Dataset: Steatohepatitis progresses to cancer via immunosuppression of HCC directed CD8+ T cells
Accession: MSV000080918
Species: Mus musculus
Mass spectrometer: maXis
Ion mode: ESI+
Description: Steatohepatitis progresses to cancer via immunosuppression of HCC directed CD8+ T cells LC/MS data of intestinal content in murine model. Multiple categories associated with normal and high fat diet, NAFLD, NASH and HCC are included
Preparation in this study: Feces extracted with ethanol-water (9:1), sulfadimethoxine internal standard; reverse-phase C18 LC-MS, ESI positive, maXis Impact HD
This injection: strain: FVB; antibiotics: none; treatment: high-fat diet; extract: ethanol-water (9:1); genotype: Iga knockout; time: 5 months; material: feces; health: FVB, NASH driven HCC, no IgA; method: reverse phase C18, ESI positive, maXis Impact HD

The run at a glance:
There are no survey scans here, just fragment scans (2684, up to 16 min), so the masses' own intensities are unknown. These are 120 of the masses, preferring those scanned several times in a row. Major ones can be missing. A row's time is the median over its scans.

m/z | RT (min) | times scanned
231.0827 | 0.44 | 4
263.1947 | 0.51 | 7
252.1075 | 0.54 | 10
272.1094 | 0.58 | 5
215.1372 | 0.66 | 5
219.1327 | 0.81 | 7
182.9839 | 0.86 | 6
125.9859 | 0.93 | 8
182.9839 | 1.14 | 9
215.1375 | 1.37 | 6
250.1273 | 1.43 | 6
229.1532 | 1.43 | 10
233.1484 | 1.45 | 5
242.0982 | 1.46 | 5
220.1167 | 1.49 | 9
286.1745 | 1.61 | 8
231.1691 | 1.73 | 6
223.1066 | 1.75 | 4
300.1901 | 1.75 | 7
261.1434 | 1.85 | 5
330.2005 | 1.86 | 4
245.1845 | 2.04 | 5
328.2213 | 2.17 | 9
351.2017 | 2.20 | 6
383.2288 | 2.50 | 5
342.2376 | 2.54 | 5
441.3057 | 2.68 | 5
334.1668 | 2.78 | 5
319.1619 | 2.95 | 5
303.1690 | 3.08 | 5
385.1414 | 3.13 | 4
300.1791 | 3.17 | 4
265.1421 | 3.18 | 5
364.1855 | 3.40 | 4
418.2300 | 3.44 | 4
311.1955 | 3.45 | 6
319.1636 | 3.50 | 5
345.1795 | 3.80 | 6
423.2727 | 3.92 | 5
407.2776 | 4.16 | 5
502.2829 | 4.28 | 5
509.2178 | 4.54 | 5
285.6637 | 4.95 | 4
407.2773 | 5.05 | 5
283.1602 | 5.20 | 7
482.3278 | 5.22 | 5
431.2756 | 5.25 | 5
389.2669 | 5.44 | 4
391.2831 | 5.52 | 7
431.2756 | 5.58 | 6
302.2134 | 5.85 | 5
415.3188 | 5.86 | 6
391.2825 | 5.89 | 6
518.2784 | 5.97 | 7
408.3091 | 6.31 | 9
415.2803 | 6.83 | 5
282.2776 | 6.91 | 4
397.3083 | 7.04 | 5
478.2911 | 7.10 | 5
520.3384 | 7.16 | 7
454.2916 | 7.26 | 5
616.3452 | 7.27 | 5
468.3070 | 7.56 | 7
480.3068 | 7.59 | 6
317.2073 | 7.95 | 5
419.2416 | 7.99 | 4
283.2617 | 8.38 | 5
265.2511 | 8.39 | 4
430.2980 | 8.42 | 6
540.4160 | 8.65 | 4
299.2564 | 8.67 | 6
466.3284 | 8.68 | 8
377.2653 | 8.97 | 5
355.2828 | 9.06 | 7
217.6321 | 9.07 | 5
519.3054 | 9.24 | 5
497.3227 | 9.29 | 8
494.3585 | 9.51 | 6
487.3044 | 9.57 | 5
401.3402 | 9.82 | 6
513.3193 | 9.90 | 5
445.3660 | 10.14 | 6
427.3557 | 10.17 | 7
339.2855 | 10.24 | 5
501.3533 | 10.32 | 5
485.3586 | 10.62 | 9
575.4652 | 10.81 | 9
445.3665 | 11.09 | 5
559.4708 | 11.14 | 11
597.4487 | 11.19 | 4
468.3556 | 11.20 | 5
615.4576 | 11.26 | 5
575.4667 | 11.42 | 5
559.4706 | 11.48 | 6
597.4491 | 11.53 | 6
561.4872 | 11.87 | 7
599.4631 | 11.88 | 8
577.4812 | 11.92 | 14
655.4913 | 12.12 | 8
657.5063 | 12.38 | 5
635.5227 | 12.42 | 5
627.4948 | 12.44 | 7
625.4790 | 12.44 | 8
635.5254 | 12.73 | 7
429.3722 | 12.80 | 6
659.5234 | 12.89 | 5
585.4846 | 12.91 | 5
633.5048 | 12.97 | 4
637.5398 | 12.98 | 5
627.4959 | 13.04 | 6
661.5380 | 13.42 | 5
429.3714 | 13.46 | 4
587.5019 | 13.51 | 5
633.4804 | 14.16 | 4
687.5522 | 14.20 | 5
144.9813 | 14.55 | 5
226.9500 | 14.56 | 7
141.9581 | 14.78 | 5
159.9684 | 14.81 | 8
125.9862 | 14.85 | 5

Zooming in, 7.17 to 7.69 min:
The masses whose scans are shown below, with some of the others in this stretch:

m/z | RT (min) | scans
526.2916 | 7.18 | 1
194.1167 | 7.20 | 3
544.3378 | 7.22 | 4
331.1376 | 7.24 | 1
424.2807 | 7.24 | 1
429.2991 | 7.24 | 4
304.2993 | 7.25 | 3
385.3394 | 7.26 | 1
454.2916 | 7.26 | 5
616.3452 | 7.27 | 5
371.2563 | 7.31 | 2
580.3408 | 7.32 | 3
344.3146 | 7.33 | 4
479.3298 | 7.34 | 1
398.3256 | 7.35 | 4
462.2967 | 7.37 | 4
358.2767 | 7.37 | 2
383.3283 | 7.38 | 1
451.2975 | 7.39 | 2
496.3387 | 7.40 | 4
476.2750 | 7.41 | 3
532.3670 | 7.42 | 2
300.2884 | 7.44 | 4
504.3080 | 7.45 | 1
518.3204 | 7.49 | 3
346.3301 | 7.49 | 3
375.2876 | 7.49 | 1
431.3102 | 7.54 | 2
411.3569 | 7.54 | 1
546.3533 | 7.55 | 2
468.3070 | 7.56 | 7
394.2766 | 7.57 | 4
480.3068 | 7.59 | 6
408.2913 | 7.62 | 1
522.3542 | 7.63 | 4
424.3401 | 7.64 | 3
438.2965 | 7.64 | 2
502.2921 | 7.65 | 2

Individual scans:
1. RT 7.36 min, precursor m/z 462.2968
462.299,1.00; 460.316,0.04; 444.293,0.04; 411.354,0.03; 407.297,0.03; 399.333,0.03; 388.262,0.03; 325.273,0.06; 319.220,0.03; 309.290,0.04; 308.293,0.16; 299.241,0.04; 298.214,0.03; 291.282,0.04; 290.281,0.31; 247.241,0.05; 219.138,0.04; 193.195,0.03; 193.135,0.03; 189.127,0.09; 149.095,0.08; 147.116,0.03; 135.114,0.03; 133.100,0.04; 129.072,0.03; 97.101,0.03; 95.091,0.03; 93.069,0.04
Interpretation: Small ions: 147.116 C11H15+, 97.101 C7H13+, 93.069 C7H9+.

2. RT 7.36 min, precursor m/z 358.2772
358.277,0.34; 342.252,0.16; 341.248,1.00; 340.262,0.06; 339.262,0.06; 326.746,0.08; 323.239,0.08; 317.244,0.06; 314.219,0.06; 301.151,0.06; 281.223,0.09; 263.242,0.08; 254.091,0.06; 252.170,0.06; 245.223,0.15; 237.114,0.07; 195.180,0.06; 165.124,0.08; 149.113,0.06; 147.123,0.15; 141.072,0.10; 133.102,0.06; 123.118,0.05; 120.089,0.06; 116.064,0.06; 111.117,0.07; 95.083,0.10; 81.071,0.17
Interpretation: Small ions: 147.123 C5H15N4O+, 111.117 C8H15+.

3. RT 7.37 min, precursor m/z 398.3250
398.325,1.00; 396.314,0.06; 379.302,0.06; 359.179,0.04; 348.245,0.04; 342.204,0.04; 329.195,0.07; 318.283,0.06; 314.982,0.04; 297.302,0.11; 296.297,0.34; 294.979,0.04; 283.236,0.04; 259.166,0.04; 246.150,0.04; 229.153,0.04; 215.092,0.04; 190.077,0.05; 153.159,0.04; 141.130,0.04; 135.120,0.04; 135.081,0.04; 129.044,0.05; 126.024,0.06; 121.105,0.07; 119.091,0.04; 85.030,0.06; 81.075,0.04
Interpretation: The ion is C23H44NO4+. A better scan would help confirm this.

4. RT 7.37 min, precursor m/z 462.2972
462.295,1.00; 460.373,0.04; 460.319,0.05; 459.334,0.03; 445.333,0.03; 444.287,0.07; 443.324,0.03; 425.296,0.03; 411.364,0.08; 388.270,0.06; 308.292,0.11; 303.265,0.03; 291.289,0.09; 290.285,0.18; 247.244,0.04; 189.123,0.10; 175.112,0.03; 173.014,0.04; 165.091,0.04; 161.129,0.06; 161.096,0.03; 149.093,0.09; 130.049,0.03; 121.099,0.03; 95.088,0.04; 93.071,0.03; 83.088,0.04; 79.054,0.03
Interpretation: Ion formula probably C23H45NO6P+. A better scan would help confirm this.

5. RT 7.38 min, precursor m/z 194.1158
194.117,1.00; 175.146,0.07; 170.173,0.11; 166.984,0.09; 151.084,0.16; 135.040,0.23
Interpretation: Ion formula probably C11H16NO2+. A better scan would help confirm this.

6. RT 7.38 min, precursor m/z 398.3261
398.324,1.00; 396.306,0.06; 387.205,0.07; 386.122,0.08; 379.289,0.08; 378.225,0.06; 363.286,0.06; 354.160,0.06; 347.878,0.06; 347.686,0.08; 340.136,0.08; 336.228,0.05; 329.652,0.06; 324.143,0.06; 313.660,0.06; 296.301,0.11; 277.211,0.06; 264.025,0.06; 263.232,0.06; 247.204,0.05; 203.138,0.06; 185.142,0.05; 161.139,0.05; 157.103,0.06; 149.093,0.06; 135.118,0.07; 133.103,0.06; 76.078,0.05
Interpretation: Ion formula probably C23H44NO4+. A better scan would help confirm this.

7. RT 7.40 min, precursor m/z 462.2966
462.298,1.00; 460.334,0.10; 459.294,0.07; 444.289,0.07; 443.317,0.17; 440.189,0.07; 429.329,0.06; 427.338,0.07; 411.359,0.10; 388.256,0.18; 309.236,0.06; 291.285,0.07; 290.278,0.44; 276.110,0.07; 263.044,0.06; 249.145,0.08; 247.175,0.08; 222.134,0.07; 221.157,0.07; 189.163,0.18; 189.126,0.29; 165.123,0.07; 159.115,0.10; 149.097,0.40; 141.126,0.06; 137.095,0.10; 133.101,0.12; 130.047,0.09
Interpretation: Ion formula probably C23H45NO6P+. A better scan would help confirm this.

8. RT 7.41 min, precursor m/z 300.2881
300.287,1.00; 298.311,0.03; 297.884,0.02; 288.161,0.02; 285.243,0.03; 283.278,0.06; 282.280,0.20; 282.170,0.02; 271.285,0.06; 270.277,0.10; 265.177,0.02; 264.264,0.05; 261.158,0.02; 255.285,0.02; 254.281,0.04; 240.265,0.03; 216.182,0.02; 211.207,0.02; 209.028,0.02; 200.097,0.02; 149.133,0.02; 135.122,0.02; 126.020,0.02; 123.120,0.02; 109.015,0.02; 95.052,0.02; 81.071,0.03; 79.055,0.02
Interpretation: Likely formula C18H37NO2 ([M+H]+, ion C18H38NO2+). Confidence 0.74.
Fragment ions:
m/z 300.287 precursor
m/z 282.280 C18H36NO+ (loss of H2O)
m/z 270.277 C17H36NO+ (loss of CH2O)
m/z 149.133 C11H17+
m/z 79.055 C6H7+

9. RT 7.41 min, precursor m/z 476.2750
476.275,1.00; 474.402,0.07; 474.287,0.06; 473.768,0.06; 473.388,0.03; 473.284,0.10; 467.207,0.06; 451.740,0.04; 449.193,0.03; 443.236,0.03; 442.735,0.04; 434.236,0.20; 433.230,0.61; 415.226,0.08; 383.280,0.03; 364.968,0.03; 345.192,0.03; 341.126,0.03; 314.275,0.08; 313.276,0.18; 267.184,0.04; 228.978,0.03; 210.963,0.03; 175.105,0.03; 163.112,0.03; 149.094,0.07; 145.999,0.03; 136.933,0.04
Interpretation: Likely the lipid LPE 16:0 (C21H44NO7P, [M+Na]+).

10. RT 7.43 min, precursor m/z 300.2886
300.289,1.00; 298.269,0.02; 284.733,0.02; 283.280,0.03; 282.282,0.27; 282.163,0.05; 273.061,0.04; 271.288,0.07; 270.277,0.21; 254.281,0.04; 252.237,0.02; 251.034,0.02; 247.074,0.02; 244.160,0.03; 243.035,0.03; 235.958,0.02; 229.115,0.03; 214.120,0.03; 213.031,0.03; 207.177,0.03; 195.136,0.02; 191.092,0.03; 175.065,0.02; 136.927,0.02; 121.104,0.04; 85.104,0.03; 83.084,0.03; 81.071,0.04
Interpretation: The ion is C18H38NO2+.

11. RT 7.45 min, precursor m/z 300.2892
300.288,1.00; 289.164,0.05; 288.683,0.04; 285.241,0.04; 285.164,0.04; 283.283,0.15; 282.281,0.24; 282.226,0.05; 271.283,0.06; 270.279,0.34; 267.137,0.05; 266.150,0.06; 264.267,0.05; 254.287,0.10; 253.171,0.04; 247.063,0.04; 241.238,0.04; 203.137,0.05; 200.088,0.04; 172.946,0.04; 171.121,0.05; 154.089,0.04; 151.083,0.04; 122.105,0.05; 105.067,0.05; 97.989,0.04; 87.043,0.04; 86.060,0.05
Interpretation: The ion is C18H38NO2+.

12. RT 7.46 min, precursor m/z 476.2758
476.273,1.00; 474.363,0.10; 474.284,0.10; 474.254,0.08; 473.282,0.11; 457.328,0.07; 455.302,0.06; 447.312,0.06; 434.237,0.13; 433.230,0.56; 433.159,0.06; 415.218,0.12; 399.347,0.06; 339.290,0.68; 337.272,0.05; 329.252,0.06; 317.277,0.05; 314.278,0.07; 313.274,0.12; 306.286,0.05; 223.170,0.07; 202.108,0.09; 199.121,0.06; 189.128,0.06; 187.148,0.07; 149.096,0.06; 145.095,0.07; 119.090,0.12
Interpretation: Small ions: 149.096 C10H13O+.

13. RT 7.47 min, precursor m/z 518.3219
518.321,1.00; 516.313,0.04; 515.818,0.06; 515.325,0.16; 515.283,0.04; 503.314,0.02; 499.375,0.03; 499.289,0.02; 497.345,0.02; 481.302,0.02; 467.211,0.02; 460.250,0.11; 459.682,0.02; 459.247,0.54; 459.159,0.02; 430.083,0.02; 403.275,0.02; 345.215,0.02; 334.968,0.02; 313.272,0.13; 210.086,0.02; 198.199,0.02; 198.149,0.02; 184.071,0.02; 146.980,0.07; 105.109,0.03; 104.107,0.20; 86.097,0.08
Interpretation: A weak lead: LPC 16:0, C24H50NO7P, [M+Na]+. A better scan would help confirm this. Confidence 0.63.
Fragment ions:
m/z 518.321 precursor
m/z 459.247 C21H41NaO7P+ (loss of C3H9N)
m/z 313.272 C19H37O3+
m/z 146.980 C2H5NaO4P+
m/z 104.107 C5H14NO+

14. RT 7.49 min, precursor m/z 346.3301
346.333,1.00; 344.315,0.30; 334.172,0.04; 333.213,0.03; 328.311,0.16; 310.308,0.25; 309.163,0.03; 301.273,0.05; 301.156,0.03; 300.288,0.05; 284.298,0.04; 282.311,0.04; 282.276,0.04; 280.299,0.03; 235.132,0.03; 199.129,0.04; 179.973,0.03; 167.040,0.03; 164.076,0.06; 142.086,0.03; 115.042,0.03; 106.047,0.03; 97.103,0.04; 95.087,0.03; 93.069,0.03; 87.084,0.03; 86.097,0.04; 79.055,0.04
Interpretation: Neutral losses: C2H7N to 301.273, C2H6O to 300.288. Small ions: 93.069 C7H9+.

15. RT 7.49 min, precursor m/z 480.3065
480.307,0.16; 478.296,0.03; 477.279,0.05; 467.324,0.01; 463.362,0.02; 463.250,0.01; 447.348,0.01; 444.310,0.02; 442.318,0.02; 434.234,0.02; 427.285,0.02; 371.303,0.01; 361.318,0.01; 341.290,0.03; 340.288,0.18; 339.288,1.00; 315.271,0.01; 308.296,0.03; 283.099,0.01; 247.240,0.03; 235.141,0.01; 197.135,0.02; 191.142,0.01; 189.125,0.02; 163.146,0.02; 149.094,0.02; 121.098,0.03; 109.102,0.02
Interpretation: Level 3: LPE 18:1 | C23H46NO7P | [M+H]+.
Fragment ions:
m/z 480.307 precursor
m/z 339.288 C21H39O3+

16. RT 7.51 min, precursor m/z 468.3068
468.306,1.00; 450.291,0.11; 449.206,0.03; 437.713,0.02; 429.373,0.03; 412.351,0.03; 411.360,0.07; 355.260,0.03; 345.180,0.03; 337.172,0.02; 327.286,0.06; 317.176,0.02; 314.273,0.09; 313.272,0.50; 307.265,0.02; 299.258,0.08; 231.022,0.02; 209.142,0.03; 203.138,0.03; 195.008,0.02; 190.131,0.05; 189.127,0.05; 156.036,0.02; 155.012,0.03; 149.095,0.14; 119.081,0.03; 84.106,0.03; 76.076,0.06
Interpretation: The ion is C22H47NO7P+. Confidence 0.96. Likely class: Glycerophospholipids. A better scan would help confirm this.
Fragment ions:
m/z 468.306 precursor
m/z 355.260 C17H40O5P+
m/z 313.272 C19H37O3+
m/z 299.258 C18H35O3+
m/z 189.127 C13H17O+
m/z 149.095 C10H13O+
m/z 76.076 C3H10NO+

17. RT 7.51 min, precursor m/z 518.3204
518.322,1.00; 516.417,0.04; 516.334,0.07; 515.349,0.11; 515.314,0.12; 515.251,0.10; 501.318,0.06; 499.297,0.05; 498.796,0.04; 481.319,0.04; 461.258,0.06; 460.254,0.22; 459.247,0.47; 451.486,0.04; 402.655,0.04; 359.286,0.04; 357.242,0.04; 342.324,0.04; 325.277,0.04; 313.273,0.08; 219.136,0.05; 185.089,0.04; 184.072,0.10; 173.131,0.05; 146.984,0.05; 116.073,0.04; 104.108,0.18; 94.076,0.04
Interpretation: Likely the lipid LPC 16:0 (C24H50NO7P, [M+Na]+). Confidence 0.75.
Fragment ions:
m/z 518.322 precursor
m/z 459.247 C21H41NaO7P+ (loss of C3H9N)
m/z 357.242 C23H33O3+
m/z 313.273 C19H37O3+
m/z 219.136 C14H19O2+
m/z 173.131 C13H17+
m/z 146.984 C4H4O4P+

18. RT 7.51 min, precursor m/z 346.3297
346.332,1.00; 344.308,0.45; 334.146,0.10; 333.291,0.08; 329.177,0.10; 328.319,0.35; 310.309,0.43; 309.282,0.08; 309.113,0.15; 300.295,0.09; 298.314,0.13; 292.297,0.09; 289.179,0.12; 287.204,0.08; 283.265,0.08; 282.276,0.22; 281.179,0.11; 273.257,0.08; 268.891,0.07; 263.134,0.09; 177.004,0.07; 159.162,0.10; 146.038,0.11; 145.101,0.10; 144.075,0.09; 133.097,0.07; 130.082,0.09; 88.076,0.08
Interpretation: Ion formula probably C20H44NO3+.

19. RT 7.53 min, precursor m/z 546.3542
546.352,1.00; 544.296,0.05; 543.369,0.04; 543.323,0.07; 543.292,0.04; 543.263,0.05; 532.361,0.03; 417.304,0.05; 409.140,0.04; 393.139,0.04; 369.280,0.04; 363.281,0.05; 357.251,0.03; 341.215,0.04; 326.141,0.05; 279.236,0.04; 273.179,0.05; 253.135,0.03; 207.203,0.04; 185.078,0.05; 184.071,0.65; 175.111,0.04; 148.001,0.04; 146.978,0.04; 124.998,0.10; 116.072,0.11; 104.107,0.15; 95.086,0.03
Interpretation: A weak lead: LPC 20:3, C28H52NO7P, [M+H]+. Confidence 0.58.
Fragment ions:
m/z 546.352 precursor
m/z 175.111 C12H15O+
m/z 104.107 C5H14NO+
m/z 95.086 C7H11+

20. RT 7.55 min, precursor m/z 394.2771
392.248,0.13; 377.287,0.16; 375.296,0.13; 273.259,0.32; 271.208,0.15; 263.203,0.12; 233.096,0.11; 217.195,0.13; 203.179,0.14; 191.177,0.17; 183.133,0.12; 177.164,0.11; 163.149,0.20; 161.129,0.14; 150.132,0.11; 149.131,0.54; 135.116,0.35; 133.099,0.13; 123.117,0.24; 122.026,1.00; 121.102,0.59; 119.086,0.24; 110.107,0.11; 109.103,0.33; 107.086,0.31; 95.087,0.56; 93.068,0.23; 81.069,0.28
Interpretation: Likely formula C23H39NO2S ([M+H]+, ion C23H40NO2S+).

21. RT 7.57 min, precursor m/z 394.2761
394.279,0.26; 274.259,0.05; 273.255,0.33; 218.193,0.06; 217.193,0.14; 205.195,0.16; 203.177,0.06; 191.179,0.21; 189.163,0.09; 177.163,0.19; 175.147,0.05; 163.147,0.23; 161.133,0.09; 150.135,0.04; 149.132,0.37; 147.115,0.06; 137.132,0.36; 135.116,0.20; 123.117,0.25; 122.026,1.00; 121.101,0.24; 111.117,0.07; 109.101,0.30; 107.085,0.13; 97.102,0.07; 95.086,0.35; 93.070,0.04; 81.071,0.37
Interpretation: Tentatively S-geranylgeranyl-cysteine, CC(C)=CCCC(C)=CCCC(C)=CCCC(C)=CCSCC(N)C(=O)O (C23H39NO2S, [M+H]+). Confidence 0.56.
Fragment ions:
m/z 394.279 precursor
m/z 273.255 C20H33+
m/z 217.193 C16H25+
m/z 205.195 C15H25+
m/z 191.179 C14H23+
m/z 189.163 C14H21+
m/z 177.163 C13H21+
m/z 175.147 C13H19+
m/z 163.147 C12H19+
m/z 161.133 C12H17+
m/z 149.132 C11H17+
m/z 137.132 C10H17+
m/z 135.116 C10H15+
m/z 123.117 C9H15+
m/z 122.026 C3H8NO2S+
m/z 121.101 C9H13+
m/z 111.117 C8H15+
m/z 109.101 C8H13+
m/z 107.085 C8H11+
m/z 95.086 C7H11+
m/z 93.070 C7H9+
Candidates for C23H39NO2S [M+H]+, with the chance of each:
S-geranylgeranyl-cysteine, CC(C)=CCCC(C)=CCCC(C)=CCCC(C)=CCSCC(N)C(=O)O, p=0.56
CC(C)=CCCC(C)=CCC(C=C(C)CCC=C(C)C)SCC(N)C(=O)O, p=0.06
CC(C)=CCCC(C)=CCCC(C)=CCCC(C)=CCNC(CS)C(=O)O, p=0.05
CC(C)=CCCC(C)=CCCC(C)=CCCC(C)=CCOC(=O)C(N)CS, p=0.03
not listed, p=0.30

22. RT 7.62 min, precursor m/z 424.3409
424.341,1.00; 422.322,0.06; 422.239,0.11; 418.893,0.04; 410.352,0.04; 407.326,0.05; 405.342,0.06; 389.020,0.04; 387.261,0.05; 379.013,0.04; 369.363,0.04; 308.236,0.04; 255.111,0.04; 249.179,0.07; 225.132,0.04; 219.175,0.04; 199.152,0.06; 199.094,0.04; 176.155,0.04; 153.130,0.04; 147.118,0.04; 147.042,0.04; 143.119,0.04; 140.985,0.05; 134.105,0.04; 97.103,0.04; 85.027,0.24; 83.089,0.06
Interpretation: The ion is C25H46NO4+. A better scan would help confirm this.

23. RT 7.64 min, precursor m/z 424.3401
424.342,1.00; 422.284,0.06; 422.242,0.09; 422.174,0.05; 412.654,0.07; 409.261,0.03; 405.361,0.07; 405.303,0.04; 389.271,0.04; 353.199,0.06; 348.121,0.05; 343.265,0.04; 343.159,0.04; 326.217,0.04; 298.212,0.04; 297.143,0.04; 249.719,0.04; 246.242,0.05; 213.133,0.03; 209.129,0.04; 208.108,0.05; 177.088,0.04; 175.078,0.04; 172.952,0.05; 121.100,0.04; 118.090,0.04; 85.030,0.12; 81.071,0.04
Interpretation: The ion is C25H46NO4+. A better scan would help confirm this.

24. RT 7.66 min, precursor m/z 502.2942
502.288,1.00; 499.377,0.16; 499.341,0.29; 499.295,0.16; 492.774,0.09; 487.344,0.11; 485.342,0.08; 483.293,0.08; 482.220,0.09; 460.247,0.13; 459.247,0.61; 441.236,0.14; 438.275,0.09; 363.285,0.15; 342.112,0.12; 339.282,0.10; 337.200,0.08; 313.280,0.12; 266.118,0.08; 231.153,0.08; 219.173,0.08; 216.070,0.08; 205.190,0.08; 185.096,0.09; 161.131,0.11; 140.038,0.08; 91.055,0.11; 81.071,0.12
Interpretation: Comes out with scan 15, and the two masses fit one molecule, C23H46NO7P, as [M+H]+ there and [M+Na]+ here. Going by this scan only: Neutral losses: C3H6 to 460.247. Small ions: 161.131 C12H17+.

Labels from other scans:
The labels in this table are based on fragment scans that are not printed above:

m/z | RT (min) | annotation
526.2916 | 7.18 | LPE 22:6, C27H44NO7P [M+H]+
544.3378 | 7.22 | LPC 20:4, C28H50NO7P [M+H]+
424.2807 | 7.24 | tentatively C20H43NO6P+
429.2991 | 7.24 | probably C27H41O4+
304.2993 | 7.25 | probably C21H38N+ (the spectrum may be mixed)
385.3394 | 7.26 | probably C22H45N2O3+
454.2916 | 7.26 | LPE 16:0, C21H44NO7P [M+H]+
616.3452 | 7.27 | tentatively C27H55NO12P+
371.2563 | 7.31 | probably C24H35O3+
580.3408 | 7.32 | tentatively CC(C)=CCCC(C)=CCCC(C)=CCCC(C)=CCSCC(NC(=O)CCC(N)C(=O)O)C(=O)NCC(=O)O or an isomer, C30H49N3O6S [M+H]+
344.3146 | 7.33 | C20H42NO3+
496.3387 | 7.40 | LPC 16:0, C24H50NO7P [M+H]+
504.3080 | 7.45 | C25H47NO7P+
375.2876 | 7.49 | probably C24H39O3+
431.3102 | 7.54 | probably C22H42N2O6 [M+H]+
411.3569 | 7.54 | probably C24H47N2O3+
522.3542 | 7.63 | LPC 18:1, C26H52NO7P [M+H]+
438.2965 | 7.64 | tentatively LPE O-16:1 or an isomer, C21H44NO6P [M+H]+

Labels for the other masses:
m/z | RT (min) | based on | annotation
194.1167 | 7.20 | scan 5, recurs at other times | tentatively C11H16NO2+ (perhaps background, or a peak's tail)
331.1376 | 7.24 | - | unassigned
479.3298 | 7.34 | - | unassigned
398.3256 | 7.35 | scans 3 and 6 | probably C23H44NO4+
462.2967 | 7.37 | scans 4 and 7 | tentatively C23H45NO6P+
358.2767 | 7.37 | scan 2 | unassigned
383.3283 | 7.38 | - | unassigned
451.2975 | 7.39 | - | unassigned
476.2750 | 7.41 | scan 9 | likely LPE 16:0, C21H44NO7P [M+Na]+
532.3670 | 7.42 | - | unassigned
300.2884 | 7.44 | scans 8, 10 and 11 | probably C18H37NO2 [M+H]+
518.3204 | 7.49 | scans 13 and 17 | likely LPC 16:0, C24H50NO7P [M+Na]+
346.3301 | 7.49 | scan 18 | tentatively C20H44NO3+
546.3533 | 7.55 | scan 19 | tentatively LPC 20:3, C28H52NO7P [M+H]+
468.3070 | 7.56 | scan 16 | probably C22H47NO7P+
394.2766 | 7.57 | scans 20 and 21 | tentatively S-geranylgeranyl-cysteine, C23H39NO2S [M+H]+
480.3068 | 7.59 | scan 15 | LPE 18:1, C23H46NO7P [M+H]+
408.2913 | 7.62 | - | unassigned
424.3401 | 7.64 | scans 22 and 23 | probably C25H46NO4+
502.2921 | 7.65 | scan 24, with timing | probably [M+Na]+ of the molecule that gives 480.3068 (LPE 18:1)

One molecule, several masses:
- At 7.59 min, 2 masses probably come from one molecule, LPE 18:1 (C23H46NO7P): 480.3068 [M+H]+ and 502.2921 [M+Na]+.